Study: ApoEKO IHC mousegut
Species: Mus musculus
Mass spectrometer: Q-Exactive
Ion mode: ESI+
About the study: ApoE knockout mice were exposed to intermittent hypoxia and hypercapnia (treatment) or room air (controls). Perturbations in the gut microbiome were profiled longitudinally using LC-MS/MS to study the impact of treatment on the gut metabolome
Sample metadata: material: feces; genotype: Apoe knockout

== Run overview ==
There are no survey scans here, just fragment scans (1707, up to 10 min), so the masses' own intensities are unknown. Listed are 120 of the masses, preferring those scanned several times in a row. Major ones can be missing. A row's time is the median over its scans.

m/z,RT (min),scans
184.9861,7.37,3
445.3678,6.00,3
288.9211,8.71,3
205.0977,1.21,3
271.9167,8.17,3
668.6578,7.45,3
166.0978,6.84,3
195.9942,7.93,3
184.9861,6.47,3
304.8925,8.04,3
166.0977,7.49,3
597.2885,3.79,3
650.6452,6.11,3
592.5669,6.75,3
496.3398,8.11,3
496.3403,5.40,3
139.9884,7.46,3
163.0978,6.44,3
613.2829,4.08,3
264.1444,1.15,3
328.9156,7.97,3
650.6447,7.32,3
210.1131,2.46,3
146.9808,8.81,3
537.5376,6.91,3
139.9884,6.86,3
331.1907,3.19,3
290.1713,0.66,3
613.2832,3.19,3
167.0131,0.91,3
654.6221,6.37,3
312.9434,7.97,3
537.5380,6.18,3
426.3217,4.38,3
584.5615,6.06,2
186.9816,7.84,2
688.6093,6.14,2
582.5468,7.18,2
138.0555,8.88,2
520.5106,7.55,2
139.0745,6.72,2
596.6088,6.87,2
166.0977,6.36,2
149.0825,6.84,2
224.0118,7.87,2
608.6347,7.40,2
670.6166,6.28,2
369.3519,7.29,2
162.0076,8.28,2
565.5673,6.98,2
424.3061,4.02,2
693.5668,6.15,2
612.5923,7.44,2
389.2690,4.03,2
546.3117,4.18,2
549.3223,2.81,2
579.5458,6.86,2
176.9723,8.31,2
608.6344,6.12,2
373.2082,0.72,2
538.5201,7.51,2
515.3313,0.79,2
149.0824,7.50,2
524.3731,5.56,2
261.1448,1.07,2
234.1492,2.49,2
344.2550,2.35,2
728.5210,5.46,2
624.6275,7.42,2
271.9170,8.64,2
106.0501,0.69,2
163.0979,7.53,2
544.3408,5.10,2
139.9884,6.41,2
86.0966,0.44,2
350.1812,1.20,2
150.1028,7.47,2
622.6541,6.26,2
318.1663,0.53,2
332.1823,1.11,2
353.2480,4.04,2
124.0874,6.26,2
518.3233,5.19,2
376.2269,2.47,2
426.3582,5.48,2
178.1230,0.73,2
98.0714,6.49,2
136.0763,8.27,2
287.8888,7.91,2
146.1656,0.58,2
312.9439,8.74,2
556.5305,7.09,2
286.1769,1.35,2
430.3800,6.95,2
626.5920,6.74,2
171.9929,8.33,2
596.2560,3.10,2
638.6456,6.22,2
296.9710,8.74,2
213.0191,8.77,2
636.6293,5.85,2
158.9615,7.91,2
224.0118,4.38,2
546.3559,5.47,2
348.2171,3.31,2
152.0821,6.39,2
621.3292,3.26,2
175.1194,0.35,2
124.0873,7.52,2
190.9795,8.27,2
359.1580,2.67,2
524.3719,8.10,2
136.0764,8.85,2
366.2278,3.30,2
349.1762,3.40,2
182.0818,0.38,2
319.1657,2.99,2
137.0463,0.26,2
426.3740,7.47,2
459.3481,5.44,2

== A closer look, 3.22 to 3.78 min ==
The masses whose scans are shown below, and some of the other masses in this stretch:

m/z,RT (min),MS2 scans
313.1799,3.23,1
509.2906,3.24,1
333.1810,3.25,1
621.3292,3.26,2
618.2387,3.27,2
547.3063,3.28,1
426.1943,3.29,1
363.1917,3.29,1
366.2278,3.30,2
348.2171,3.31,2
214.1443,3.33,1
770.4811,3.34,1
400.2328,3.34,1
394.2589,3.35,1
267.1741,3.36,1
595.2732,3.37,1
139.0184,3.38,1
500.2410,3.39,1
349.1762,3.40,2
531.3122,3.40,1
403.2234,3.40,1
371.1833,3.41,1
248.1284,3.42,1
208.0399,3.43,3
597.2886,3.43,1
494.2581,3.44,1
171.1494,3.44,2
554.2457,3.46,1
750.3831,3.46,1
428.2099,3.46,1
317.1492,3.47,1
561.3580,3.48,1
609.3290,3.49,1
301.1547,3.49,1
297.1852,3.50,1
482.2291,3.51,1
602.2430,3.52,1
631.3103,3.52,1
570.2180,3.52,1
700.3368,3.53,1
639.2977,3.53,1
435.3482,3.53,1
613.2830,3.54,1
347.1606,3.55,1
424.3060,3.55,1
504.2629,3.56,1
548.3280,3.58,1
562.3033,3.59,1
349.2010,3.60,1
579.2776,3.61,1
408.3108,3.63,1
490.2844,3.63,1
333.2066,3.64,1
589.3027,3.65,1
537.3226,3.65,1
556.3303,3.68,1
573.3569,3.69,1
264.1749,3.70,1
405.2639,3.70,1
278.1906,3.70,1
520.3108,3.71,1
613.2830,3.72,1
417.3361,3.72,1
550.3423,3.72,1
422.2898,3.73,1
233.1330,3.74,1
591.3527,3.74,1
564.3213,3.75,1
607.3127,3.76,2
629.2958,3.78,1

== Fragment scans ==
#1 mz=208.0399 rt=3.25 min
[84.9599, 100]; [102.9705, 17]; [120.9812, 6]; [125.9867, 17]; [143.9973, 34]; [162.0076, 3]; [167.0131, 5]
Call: Likely calcium adduct ion: CaC7H10N3O2+.

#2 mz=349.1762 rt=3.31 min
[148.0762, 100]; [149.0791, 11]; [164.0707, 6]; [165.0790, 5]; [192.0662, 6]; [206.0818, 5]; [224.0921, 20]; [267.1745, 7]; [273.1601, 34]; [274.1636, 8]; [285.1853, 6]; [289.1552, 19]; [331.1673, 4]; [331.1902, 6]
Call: Likely formula C18H24N2O5 ([M+H]+, ion C18H25N2O5+). A better scan would help confirm this.
Assigned peaks: 148.0762 C9H10NO+ | 164.0707 C9H10NO2+ | 192.0662 C10H10NO3+ | 206.0818 C11H12NO3+ | 224.0921 C11H14NO4+ | 273.1601 C16H21N2O2+ (C2H4O3 lost) | 289.1552 C16H21N2O3+ (C2H4O2 lost)

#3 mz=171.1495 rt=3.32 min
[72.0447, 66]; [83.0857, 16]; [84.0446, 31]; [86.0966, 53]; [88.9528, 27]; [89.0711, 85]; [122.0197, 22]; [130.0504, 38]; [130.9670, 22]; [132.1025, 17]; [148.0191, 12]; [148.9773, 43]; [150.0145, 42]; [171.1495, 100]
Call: Likely formula C9H18N2O ([M+H]+, ion C9H19N2O+).

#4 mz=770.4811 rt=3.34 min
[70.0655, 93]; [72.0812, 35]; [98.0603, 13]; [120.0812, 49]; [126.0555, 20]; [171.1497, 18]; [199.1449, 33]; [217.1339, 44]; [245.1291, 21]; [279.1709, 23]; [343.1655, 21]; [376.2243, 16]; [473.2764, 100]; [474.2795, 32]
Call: Likely formula C40H63N7O8 ([M+H]+, ion C40H64N7O8+).
Assigned peaks: 70.0655 C4H8N+ | 72.0812 C4H10N+ | 98.0603 C5H8NO+ | 120.0812 C8H10N+ | 126.0555 C6H8NO2+ | 171.1497 C9H19N2O+ | 199.1449 C10H19N2O2+ | 217.1339 C13H17N2O+ | 245.1291 C14H17N2O2+ | 279.1709 C15H23N2O3+ | 343.1655 C19H23N2O4+ | 473.2764 C25H37N4O5+
Structure candidates for C40H63N7O8 [M+H]+, most likely first: CC(C)CC(NC(=O)C(Cc1ccccc1)NC(=O)C1CCCN1C(=O)C1CCCN1C(=O)C(NC(=O)C(NC(=O)C(N)C(C)C)C(C)C)C(C)C)C(=O)O (in silico): 13% | CCC(C)C(NC(=O)C(Cc1ccccc1)NC(=O)C1CCCN1C(=O)C1CCCN1C(=O)C(NC(=O)C(NC(=O)C(N)C(C)C)C(C)C)C(C)C)C(=O)O (in silico): 3% | not listed: 84%

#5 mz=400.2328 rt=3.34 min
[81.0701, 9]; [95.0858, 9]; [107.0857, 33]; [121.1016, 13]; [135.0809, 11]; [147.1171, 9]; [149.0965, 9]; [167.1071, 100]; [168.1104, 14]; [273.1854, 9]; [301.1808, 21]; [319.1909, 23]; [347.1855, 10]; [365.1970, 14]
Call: Likely formula C20H30O7 ([M+NH4]+, ion C20H34NO7+).
Assigned peaks: 81.0701 C6H9+ | 95.0858 C7H11+ | 107.0857 C8H11+ | 121.1016 C9H13+ | 135.0809 C9H11O+ | 147.1171 C11H15+ | 149.0965 C10H13O+ | 167.1071 C10H15O2+ | 273.1854 C18H25O2+ | 301.1808 C19H25O3+ | 319.1909 C19H27O4+ | 347.1855 C20H27O5+ (2 H2O + NH3 lost) | 365.1970 C20H29O6+ (H2O + NH3 lost)

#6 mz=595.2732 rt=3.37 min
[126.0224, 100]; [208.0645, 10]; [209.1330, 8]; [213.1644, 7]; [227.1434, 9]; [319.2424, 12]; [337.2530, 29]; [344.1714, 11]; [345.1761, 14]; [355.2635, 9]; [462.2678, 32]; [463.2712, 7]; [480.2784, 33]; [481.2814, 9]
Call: The ion is C26H47N2O9S2+. This ion alone may not settle the call.
Assigned peaks: 126.0224 C2H8NO3S+ | 208.0645 C7H14NO4S+ | 213.1644 C16H21+ | 227.1434 C16H19O+ | 355.2635 C24H35O2+

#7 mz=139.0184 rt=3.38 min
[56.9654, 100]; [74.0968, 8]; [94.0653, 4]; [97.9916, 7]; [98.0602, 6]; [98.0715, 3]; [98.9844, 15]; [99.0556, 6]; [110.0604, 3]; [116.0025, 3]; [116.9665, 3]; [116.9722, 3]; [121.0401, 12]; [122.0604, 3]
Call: Unknown.

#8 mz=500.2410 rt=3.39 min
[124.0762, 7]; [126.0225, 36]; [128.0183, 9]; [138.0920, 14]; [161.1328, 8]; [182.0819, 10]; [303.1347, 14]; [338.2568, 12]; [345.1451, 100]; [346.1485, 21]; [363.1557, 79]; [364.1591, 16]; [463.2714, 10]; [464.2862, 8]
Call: Low-mass fragments fit 161.1328 C12H17+, 138.0920 C8H12NO+, 124.0762 C7H10NO+.

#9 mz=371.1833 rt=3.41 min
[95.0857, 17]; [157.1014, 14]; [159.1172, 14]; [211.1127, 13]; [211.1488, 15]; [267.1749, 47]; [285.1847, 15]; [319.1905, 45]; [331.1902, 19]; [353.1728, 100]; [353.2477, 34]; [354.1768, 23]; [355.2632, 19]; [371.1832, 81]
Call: Likely formula C20H28O5 ([M+Na]+, ion C20H28NaO5+).
Assigned peaks: 95.0857 C7H11+ | 157.1014 C12H13+ | 159.1172 C12H15+ | 211.1127 C15H15O+ | 211.1488 C16H19+ | 267.1749 C19H23O+ | 285.1847 C19H25O2+ (CH3NaO3 lost) | 319.1905 C19H27O4+ (CHNaO lost) | 331.1902 C20H27O4+ (HNaO lost) | 353.1728 C20H26NaO4+ (H2O lost) | 371.1832 C20H28NaO5+ precursor

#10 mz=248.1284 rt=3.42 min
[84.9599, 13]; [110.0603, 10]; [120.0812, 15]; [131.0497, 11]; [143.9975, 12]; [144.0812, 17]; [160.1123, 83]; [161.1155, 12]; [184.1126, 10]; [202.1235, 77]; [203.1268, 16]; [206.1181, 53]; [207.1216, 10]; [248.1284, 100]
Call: Likely formula C14H17NO3 ([M+H]+, ion C14H18NO3+). Class: Carboxylic acids and derivatives.
Assigned peaks: 110.0603 C6H8NO+ | 120.0812 C8H10N+ | 131.0497 C9H7O+ | 144.0812 C10H10N+ | 160.1123 C11H14N+ (C3H4O3 lost) | 184.1126 C13H14N+ (CH2O2 + H2O lost) | 202.1235 C13H16NO+ (CH2O2 lost) | 206.1181 C12H16NO2+ (C2H2O lost) | 248.1284 C14H18NO3+ precursor
Structure candidates for C14H17NO3 [M+H]+, most likely first: 2-(4-oxopent-2-en-2-ylamino)-3-phenylpropanoic acid, CC(=O)C=C(C)NC(Cc1ccccc1)C(=O)O: 44% | not listed: 56%

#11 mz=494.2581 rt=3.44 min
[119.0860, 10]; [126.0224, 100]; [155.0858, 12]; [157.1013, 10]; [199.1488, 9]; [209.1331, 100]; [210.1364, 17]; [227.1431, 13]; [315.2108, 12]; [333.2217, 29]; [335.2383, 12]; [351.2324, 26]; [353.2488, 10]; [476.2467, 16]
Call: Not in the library, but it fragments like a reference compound (CC(CCC(=O)NCCS(=O)(=O)O)C1CCC2C3C=CC4CC(=O)CCC4(C)C3CC(O)C12C) offset by -2.0157 = -H2. That gives C26H39NO6S ([M+H]+). Suggests two fewer hydrogens (one more ring or double bond). The formula is firmer than the structure.
Assigned peaks: 119.0860 C9H11+ | 126.0224 C2H8NO3S+ | 155.0858 C12H11+ | 157.1013 C12H13+ | 199.1488 C15H19+ | 209.1331 C16H17+ | 227.1431 C16H19O+ | 315.2108 C24H27+ | 333.2217 C24H29O+ | 335.2383 C24H31O+ | 351.2324 C24H31O2+ | 353.2488 C24H33O2+ | 476.2467 C26H38NO5S+ (H2O lost)

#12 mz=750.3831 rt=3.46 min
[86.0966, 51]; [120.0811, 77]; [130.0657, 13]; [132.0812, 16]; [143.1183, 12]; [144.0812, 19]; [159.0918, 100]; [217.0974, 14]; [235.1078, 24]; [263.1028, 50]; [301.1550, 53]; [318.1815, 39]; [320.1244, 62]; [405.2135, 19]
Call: Likely formula C38H51N7O9 ([M+H]+, ion C38H52N7O9+).
Assigned peaks: 86.0966 C5H12N+ | 120.0811 C8H10N+ | 130.0657 C9H8N+ | 132.0812 C9H10N+ | 143.1183 C7H15N2O+ | 144.0812 C10H10N+ | 159.0918 C10H11N2+ | 217.0974 C12H13N2O2+ | 235.1078 C12H15N2O3+ | 263.1028 C13H15N2O4+ | 301.1550 C17H21N2O3+ | 318.1815 C17H24N3O3+ | 320.1244 C15H18N3O5+

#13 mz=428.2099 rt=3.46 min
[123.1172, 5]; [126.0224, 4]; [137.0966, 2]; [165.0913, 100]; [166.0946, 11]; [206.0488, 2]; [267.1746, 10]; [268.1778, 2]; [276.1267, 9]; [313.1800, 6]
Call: The ion is C21H34NO6S+.
Assigned peaks: 123.1172 C9H15+ | 126.0224 C2H8NO3S+ | 165.0913 C10H13O2+ | 267.1746 C19H23O+ | 276.1267 C12H22NO4S+ | 313.1800 C20H25O3+

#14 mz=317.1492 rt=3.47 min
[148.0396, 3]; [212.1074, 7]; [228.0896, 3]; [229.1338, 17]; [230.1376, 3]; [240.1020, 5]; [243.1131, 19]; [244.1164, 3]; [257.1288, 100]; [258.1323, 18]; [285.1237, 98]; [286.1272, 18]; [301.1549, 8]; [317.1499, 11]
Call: Likely formula C17H20N2O4 ([M+H]+, ion C17H21N2O4+).
Assigned peaks: 212.1074 C14H14NO+ | 229.1338 C14H17N2O+ (C3H4O3 lost) | 240.1020 C15H14NO2+ (C2H7NO2 lost) | 243.1131 C14H15N2O2+ (C3H6O2 lost) | 257.1288 C15H17N2O2+ (C2H4O2 lost) | 285.1237 C16H17N2O3+ (CH4O lost) | 317.1499 C17H21N2O4+ precursor

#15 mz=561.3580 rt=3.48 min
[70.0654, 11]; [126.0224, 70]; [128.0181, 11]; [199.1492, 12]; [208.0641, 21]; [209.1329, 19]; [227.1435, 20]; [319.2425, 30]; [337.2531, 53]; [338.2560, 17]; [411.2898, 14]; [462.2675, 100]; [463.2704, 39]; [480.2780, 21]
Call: Likely formula C28H49NO7S ([M+NH4]+, ion C28H53N2O7S+).
Assigned peaks: 70.0654 C4H8N+ | 126.0224 C2H8NO3S+ | 199.1492 C15H19+ | 208.0641 C7H14NO4S+ | 227.1435 C16H19O+ | 319.2425 C16H35N2O2S+ | 337.2531 C16H37N2O3S+ | 462.2675 C26H40NO4S+ | 480.2780 C26H42NO5S+

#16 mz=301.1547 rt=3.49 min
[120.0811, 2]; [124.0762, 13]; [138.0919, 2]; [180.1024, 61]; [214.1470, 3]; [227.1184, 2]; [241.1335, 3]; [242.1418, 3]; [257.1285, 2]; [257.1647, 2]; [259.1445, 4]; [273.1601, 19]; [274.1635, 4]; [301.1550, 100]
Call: The ion is C17H21N2O3+. May be an in-source fragment.
Assigned peaks: 120.0811 C8H10N+ | 124.0762 C7H10NO+ | 180.1024 C10H14NO2+ | 241.1335 C15H17N2O+ (C2H4O2 lost) | 259.1445 C15H19N2O2+ (C2H2O lost) | 273.1601 C16H21N2O2+ (CO lost) | 301.1550 C17H21N2O3+ precursor

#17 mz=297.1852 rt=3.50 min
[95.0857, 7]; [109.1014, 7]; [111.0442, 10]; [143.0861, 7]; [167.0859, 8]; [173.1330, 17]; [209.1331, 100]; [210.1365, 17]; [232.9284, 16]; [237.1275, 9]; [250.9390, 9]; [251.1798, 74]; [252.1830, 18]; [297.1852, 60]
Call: The ion is C20H25O2+.
Assigned peaks: 95.0857 C7H11+ | 109.1014 C8H13+ | 111.0442 C6H7O2+ | 143.0861 C11H11+ | 167.0859 C13H11+ | 173.1330 C13H17+ | 209.1331 C16H17+ (C4H8O2 lost) | 237.1275 C17H17O+ (C3H8O lost) | 251.1798 C19H23+ (CH2O2 lost) | 297.1852 C20H25O2+ precursor

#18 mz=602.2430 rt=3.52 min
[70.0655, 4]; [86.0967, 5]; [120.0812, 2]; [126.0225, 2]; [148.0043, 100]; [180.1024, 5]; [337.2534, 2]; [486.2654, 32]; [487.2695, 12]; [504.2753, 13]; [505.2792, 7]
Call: [M+Na]+ of C26H45NO9S2: taurodeoxycholic acid 3-sulfate, CC(CCC(=O)NCCS(=O)(=O)O)C1CCC2C3CCC4CC(OS(=O)(=O)O)CCC4(C)C3CC(O)C12C, or an isomer much like it.
Assigned peaks: 70.0655 C4H8N+ | 86.0967 C5H12N+ | 148.0043 C2H7NNaO3S+ | 180.1024 C10H14NO2+ | 486.2654 C25H42O7S+• | 504.2753 C26H43NNaO5S+ (H2O4S lost)
Structure candidates for C26H45NO9S2 [M+Na]+, most likely first: taurodeoxycholic acid 3-sulfate, CC(CCC(=O)NCCS(=O)(=O)O)C1CCC2C3CCC4CC(OS(=O)(=O)O)CCC4(C)C3CC(O)C12C: 34% | Taurochenodeoxycholic acid 3-sulfate, CC(CCC(=O)NCCS(=O)(=O)O)C1CCC2C3C(O)CC4CC(OS(=O)(=O)O)CCC4(C)C3CCC12C: 8% | Taurochenodeoxycholic acid 7-sulfate, CC(CCC(=O)NCCS(=O)(=O)O)C1CCC2C3C(OS(=O)(=O)O)CC4CC(O)CCC4(C)C3CCC12C: 5% | not listed: 53%

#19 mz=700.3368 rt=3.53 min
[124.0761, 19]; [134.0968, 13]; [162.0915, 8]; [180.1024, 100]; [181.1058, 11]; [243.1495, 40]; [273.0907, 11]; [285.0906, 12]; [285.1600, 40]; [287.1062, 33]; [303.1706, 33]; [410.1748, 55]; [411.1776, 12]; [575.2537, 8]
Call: Likely formula C35H49N5O8S ([M+H]+, ion C35H50N5O8S+). Class: Tetrapyrroles and derivatives.
Assigned peaks: 124.0761 C7H10NO+ | 134.0968 C9H12N+ | 162.0915 C10H12NO+ | 180.1024 C10H14NO2+ | 243.1495 C15H19N2O+ | 287.1062 C12H19N2O4S+ | 303.1706 C17H23N2O3+ | 410.1748 C19H28N3O5S+ | 575.2537 C28H39N4O7S+
Structure candidates for C35H49N5O8S [M+H]+, most likely first: CCC1=C(C)C(Cc2[nH]c(Cc3[nH]c(CC4NC(=O)C(C)=C4CC)c(C)c3CCC(=O)O)c(CCC(=O)NCCS(=O)(=O)O)c2C)NC1=O (in silico): 6% | CCC1=C(C)C(Cc2[nH]c(Cc3[nH]c(CC4NC(=O)C(C)=C4CC)c(C)c3CCC(=O)NCCS(=O)(=O)O)c(CCC(=O)O)c2C)NC1=O (in silico): 5% | not listed: 89%

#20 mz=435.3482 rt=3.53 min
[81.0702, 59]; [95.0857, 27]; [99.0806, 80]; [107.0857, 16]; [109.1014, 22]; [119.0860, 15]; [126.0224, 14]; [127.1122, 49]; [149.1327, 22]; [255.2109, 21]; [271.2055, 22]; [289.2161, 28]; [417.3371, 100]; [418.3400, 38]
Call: The ion is C27H47O4+.
Assigned peaks: 81.0702 C6H9+ | 95.0857 C7H11+ | 99.0806 C6H11O+ | 107.0857 C8H11+ | 109.1014 C8H13+ | 119.0860 C9H11+ | 127.1122 C8H15O+ | 149.1327 C11H17+ | 289.2161 C19H29O2+ | 417.3371 C27H45O3+ (H2O lost)

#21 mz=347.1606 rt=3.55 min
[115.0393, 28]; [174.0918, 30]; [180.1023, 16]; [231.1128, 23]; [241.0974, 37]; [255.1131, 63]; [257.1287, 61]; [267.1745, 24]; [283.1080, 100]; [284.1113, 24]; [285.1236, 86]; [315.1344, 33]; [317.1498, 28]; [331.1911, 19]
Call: Likely formula C18H22N2O5 ([M+H]+, ion C18H23N2O5+).
Assigned peaks: 115.0393 C5H7O3+ | 174.0918 C11H12NO+ | 180.1023 C10H14NO2+ | 231.1128 C13H15N2O2+ | 241.0974 C14H13N2O2+ | 255.1131 C15H15N2O2+ (C3H8O3 lost) | 257.1287 C15H17N2O2+ (C3H6O3 lost) | 283.1080 C16H15N2O3+ | 285.1236 C16H17N2O3+ (C2H6O2 lost) | 315.1344 C17H19N2O4+ (CH4O lost) | 317.1498 C17H21N2O4+ (CH2O lost)

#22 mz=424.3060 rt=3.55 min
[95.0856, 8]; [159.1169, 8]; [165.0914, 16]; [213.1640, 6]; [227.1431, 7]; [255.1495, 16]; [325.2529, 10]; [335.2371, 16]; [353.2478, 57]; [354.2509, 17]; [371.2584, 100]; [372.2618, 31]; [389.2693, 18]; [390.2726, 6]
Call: Likely 3-alpha-7-beta-12-keto, CC(CCC(=O)O)C1CCC2C3C(O)CC4CC(O)CCC4(C)C3CC(=O)C12C or a close isomer (C24H38O5, [M+NH4]+).
Assigned peaks: 95.0856 C7H11+ | 159.1169 C12H15+ | 165.0914 C10H13O2+ | 213.1640 C16H21+ | 227.1431 C16H19O+ | 325.2529 C23H33O+ | 335.2371 C24H31O+ | 353.2478 C24H33O2+ | 371.2584 C24H35O3+ (2 H2O + NH3 lost) | 389.2693 C24H37O4+ (H2O + NH3 lost)
Structure candidates for C24H38O5 [M+NH4]+, most likely first: 3-alpha-7-beta-12-keto, CC(CCC(=O)O)C1CCC2C3C(O)CC4CC(O)CCC4(C)C3CC(=O)C12C: 46% | CC(CCC(=O)O)C1CCC2C3C(=O)C(O)C4CC(O)CCC4(C)C3CCC12C: 5% | 3alpha,12beta-Dihydroxy-11-oxo-5beta-cholan-24-oic Acid, CC(CCC(=O)O)C1CCC2C3CCC4CC(O)CCC4(C)C3C(=O)C(O)C12C: 4% | CC(CCC(=O)O)C1CCC2C3OC(=O)CC4CC(O)CCC4(C)C3CCC12C: 3% | CC(CCC(=O)O)C1CC(=O)C2C3CCC4CC(O)CCC4(C)C3CC(O)C12C: 3% | not listed: 39%

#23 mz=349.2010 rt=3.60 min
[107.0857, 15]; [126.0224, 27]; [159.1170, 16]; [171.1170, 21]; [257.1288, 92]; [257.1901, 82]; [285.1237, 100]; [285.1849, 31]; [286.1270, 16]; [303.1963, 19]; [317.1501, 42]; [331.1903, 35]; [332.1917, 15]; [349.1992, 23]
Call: Likely formula C20H28O5 ([M+H]+, ion C20H29O5+).

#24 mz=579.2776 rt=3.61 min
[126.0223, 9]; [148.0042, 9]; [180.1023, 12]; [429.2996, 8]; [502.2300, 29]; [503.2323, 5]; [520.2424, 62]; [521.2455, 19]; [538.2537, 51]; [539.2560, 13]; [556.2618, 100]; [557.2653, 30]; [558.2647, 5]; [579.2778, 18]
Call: The ion is C26H47N2O8S2+. This ion alone may not settle the call.

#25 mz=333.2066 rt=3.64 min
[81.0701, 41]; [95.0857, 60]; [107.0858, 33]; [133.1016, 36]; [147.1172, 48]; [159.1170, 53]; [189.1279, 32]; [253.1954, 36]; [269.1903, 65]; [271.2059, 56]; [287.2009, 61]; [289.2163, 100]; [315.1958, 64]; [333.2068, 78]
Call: The ion is C20H29O4+.
Assigned peaks: 81.0701 C6H9+ | 95.0857 C7H11+ | 107.0858 C8H11+ | 133.1016 C10H13+ | 147.1172 C11H15+ | 159.1170 C12H15+ | 189.1279 C13H17O+ | 253.1954 C19H25+ (CH4O4 lost) | 269.1903 C19H25O+ (CH2O2 + H2O lost) | 271.2059 C19H27O+ (CH2O3 lost) | 287.2009 C19H27O2+ (CH2O2 lost) | 289.2163 C19H29O2+ (CO2 lost) | 315.1958 C20H27O3+ (H2O lost) | 333.2068 C20H29O4+ precursor

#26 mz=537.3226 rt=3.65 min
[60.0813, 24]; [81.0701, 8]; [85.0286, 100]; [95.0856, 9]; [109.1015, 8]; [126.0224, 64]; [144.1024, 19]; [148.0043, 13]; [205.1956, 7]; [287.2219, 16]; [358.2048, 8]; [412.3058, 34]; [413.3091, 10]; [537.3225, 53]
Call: Likely formula C25H48N2O8S ([M+H]+, ion C25H49N2O8S+). Class: Fatty Acyls.
Assigned peaks: 60.0813 C3H10N+ | 81.0701 C6H9+ | 85.0286 C4H5O2+ | 95.0856 C7H11+ | 109.1015 C8H13+ | 126.0224 C2H8NO3S+ | 144.1024 C7H14NO2+ | 205.1956 C15H25+ | 287.2219 C16H31O4+ | 358.2048 C18H32NO4S+ | 412.3058 C23H42NO5+ | 537.3225 C25H49N2O8S+ precursor
Structure candidates for C25H48N2O8S [M+H]+, most likely first: C[N+](C)(C)CC(CC(=O)[O-])OC(=O)CCCCCCCCCCCCCCC(=O)NCCS(=O)(=O)O (in silico): 21% | not listed: 79%

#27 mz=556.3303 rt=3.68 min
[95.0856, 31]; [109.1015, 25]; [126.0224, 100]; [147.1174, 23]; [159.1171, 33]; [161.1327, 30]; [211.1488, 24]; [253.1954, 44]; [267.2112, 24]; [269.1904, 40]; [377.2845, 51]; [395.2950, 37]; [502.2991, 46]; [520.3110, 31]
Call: Likely formula C29H49NO7S ([M+H]+, ion C29H50NO7S+). Class: Steroids and steroid derivatives.
Assigned peaks: 95.0856 C7H11+ | 109.1015 C8H13+ | 126.0224 C2H8NO3S+ | 147.1174 C11H15+ | 159.1171 C12H15+ | 161.1327 C12H17+ | 211.1488 C16H19+ | 253.1954 C19H25+ | 267.2112 C20H27+ | 269.1904 C19H25O+ | 377.2845 C27H37O+ | 395.2950 C27H39O2+ | 502.2991 C29H44NO4S+ (3 H2O lost) | 520.3110 C29H46NO5S+ (2 H2O lost)

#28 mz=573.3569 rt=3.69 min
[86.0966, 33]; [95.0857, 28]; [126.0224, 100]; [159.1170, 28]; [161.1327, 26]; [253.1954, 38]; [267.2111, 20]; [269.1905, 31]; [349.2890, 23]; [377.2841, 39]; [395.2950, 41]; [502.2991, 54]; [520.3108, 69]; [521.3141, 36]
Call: Appears at about the same time as scan 27, and together they fit one molecule, C29H49NO7S, as [M+H]+ there and [M+NH4]+ here. The ion is then C29H53N2O7S+.
Assigned peaks: 86.0966 C5H12N+ | 95.0857 C7H11+ | 126.0224 C2H8NO3S+ | 159.1170 C12H15+ | 161.1327 C12H17+ | 253.1954 C19H25+ | 267.2111 C20H27+ | 269.1905 C19H25O+ | 502.2991 C29H44NO4S+ | 520.3108 C29H46NO5S+ (2 H2O + NH3 lost)

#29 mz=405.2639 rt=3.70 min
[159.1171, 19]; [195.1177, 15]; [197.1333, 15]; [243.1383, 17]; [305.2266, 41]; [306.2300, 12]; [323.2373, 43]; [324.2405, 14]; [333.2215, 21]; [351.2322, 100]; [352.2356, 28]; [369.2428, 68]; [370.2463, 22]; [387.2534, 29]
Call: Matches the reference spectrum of 3a-7,12-diketo-cholanic-acid. Formula C24H36O5, ion [M+H]+, structure OC(=O)CCC(C)C1CCC2C3C(=O)CC4CC(O)CCC4(C)C3CC(=O)C12C.
Assigned peaks: 159.1171 C12H15+ | 195.1177 C15H15+ | 197.1333 C15H17+ | 243.1383 C16H19O2+ | 305.2266 C23H29+ | 323.2373 C23H31O+ | 333.2215 C24H29O+ | 351.2322 C24H31O2+ (3 H2O lost) | 369.2428 C24H33O3+ (2 H2O lost) | 387.2534 C24H35O4+ (H2O lost)

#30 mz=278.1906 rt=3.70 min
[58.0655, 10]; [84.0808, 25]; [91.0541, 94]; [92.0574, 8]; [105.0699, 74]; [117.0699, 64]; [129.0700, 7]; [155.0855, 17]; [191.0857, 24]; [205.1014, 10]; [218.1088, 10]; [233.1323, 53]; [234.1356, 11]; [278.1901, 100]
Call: Amitriptyline, C20H23N, [M+H]+, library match (level 2). SMILES CN(C)CCC=C1c2ccccc2CCc2ccccc21.
Assigned peaks: 58.0655 C3H8N+ dimethyliminium | 84.0808 C5H10N+ | 91.0541 C7H7+ benzyl/tropylium | 105.0699 C8H9+ | 117.0699 C9H9+ | 129.0700 C10H9+ | 155.0855 C12H11+ | 191.0857 C15H11+ (C5H13N lost) | 205.1014 C16H13+ (piece *C=C1c2ccccc2CCc2ccccc21) | 218.1088 C17H14+• | 233.1323 C18H17+ (C2H7N lost) | 278.1901 C20H24N+ precursor

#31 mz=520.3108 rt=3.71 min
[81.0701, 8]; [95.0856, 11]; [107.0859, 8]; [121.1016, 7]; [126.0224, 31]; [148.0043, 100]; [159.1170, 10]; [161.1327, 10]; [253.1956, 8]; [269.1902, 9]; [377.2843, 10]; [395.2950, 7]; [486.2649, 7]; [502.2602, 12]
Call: Appears at about the same time as scan 27, and the two masses fit one molecule, C29H49NO7S, as [M+H]+ there and [M+H-2H2O]+ here. Without that clue: Low-mass fragments fit 161.1327 C12H17+, 159.1170 C12H15+, 121.1016 C9H13+, 107.0859 C8H11+, 95.0856 C7H11+, 81.0701 C6H9+.

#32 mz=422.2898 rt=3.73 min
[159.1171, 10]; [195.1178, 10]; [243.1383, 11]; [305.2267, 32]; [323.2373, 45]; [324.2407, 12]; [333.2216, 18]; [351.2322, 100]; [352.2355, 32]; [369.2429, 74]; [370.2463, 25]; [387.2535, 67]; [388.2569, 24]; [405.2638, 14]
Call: Elutes with scan 29, and the two masses fit one molecule, C24H36O5, as [M+H]+ there and [M+NH4]+ here. [M+NH4]+ of C24H36O5; a weak lead is 3a-7,12-diketo-cholanic-acid, CC(CCC(=O)O)C1CCC2C3C(=O)CC4CC(O)CCC4(C)C3CC(=O)C12C or something close to it.
Assigned peaks: 159.1171 C12H15+ | 195.1178 C15H15+ | 305.2267 C23H29+ | 323.2373 C23H31O+ | 333.2216 C24H29O+ | 351.2322 C24H31O2+ | 369.2429 C24H33O3+ (2 H2O + NH3 lost) | 387.2535 C24H35O4+ (H2O + NH3 lost) | 405.2638 C24H37O5+ (NH3 lost)
Structure candidates for C24H36O5 [M+NH4]+, most likely first: 3a-7,12-diketo-cholanic-acid, CC(CCC(=O)O)C1CCC2C3C(=O)CC4CC(O)CCC4(C)C3CC(=O)C12C: 34% | 3alpha-Hydroxy-1,7-dioxo-5beta-cholan-24-oic Acid, CC(CCC(=O)O)C1CCC2C3C(=O)CC4CC(O)CC(=O)C4(C)C3CCC12C: 5% | CC(CCC(=O)O)C1CCC2C3CC(=O)C4CC(=O)CCC4(C)C3CC(O)C12C: 3% | not listed: 58%

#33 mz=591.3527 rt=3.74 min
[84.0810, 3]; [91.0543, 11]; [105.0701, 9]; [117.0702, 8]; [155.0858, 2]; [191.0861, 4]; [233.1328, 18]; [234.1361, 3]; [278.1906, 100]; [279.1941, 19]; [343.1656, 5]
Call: Low-mass fragments fit 117.0702 C9H9+, 105.0701 C8H9+, 91.0543 C7H7+.

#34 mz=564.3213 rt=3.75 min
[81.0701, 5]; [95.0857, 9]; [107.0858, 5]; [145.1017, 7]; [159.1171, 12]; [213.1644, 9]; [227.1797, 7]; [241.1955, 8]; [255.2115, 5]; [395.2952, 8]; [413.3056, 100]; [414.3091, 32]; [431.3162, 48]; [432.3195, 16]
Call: Likely formula C27H46O9S ([M+NH4]+, ion C27H50NO9S+).

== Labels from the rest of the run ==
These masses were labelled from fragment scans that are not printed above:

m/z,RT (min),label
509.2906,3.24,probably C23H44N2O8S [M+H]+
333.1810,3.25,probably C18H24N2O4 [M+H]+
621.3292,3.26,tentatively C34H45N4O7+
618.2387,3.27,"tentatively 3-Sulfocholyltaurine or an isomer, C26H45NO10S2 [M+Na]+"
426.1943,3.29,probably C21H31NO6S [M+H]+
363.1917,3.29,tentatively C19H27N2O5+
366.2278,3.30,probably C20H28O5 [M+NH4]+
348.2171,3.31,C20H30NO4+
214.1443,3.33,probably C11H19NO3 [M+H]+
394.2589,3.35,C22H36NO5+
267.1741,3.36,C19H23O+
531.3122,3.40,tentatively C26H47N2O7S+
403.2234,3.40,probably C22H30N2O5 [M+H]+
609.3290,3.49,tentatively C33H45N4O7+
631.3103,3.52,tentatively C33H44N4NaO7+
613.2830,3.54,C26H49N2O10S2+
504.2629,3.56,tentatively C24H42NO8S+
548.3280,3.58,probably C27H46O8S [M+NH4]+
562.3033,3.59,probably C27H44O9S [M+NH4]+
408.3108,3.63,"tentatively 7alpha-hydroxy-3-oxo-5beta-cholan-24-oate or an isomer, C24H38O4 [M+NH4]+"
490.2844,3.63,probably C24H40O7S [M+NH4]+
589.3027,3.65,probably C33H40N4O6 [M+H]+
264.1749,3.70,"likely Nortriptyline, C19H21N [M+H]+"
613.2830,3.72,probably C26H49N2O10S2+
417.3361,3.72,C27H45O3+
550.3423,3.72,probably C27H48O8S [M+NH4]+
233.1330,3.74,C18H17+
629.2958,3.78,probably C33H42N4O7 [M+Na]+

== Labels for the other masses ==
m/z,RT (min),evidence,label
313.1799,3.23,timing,probably [M+H-2H2O]+ of the molecule that gives 366.2278 (C20H28O5)
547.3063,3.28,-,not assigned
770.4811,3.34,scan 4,probably C40H63N7O8 [M+H]+
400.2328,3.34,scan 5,probably C20H30O7 [M+NH4]+
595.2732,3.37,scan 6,probably C26H47N2O9S2+
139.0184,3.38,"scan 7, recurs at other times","not assigned (perhaps background, or a peak's tail)"
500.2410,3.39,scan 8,not assigned
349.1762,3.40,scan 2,probably C18H24N2O5 [M+H]+
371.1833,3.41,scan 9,probably C20H28O5 [M+Na]+
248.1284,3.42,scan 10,probably C14H17NO3 [M+H]+
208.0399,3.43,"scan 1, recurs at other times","probably a calcium adduct ion (perhaps background, or a peak's tail)"
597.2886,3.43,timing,probably [M+NH4]+ of the molecule that gives 602.2430 (taurodeoxycholic acid 3-sulfate or an isomer)
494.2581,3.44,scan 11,probably C26H39NO6S [M+H]+
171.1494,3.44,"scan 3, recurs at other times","probably C9H18N2O [M+H]+ (perhaps background, or a peak's tail)"
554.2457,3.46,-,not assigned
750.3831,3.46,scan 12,probably C38H51N7O9 [M+H]+
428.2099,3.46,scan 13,C21H34NO6S+
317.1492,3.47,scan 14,probably C17H20N2O4 [M+H]+
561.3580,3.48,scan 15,probably C28H49NO7S [M+NH4]+
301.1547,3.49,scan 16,C17H21N2O3+
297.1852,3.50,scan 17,C20H25O2+
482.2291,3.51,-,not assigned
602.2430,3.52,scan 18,"taurodeoxycholic acid 3-sulfate or an isomer, C26H45NO9S2 [M+Na]+"
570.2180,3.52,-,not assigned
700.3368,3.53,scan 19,probably C35H49N5O8S [M+H]+
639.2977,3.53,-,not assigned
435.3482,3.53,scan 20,C27H47O4+
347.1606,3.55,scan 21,probably C18H22N2O5 [M+H]+
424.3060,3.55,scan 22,"likely 3-alpha-7-beta-12-keto or an isomer, C24H38O5 [M+NH4]+"
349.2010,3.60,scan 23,probably C20H28O5 [M+H]+
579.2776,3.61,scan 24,probably C26H47N2O8S2+
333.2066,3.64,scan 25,C20H29O4+
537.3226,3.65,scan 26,probably C25H48N2O8S [M+H]+
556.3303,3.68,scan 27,probably C29H49NO7S [M+H]+
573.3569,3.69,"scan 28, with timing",probably [M+NH4]+ of the molecule that gives 556.3303 (C29H49NO7S)
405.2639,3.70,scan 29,"putatively 3a-7,12-diketo-cholanic-acid, C24H36O5 [M+H]+"
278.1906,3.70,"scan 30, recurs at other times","putatively Amitriptyline, C20H23N [M+H]+ (perhaps background, or a peak's tail)"
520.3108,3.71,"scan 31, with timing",probably [M+H-2H2O]+ of the molecule that gives 556.3303 (C29H49NO7S)
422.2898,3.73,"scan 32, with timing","probably [M+NH4]+ of the molecule that gives 405.2639 (putatively 3a-7,12-diketo-cholanic-acid)"
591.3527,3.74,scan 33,not assigned
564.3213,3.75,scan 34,probably C27H46O9S [M+NH4]+
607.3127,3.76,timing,probably [M+H]+ of the molecule that gives 629.2958 (C33H42N4O7)

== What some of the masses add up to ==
- At 3.30 min, 2 masses probably come from one molecule, C20H28O5: 366.2278 [M+NH4]+ and 313.1799 [M+H-2H2O]+.
- At 3.52 min, 2 masses probably come from one molecule, taurodeoxycholic acid 3-sulfate or an isomer (C26H45NO9S2): 602.2430 [M+Na]+ and 597.2886 [M+NH4]+.
- At 3.68 min, 3 masses probably come from one molecule, C29H49NO7S: 556.3303 [M+H]+, 573.3569 [M+NH4]+ and 520.3108 [M+H-2H2O]+.
- At 3.70 min, 2 masses probably come from one molecule, putatively 3a-7,12-diketo-cholanic-acid (C24H36O5): 405.2639 [M+H]+ and 422.2898 [M+NH4]+.
- At 3.78 min, 2 masses probably come from one molecule, C33H42N4O7: 629.2958 [M+Na]+ and 607.3127 [M+H]+.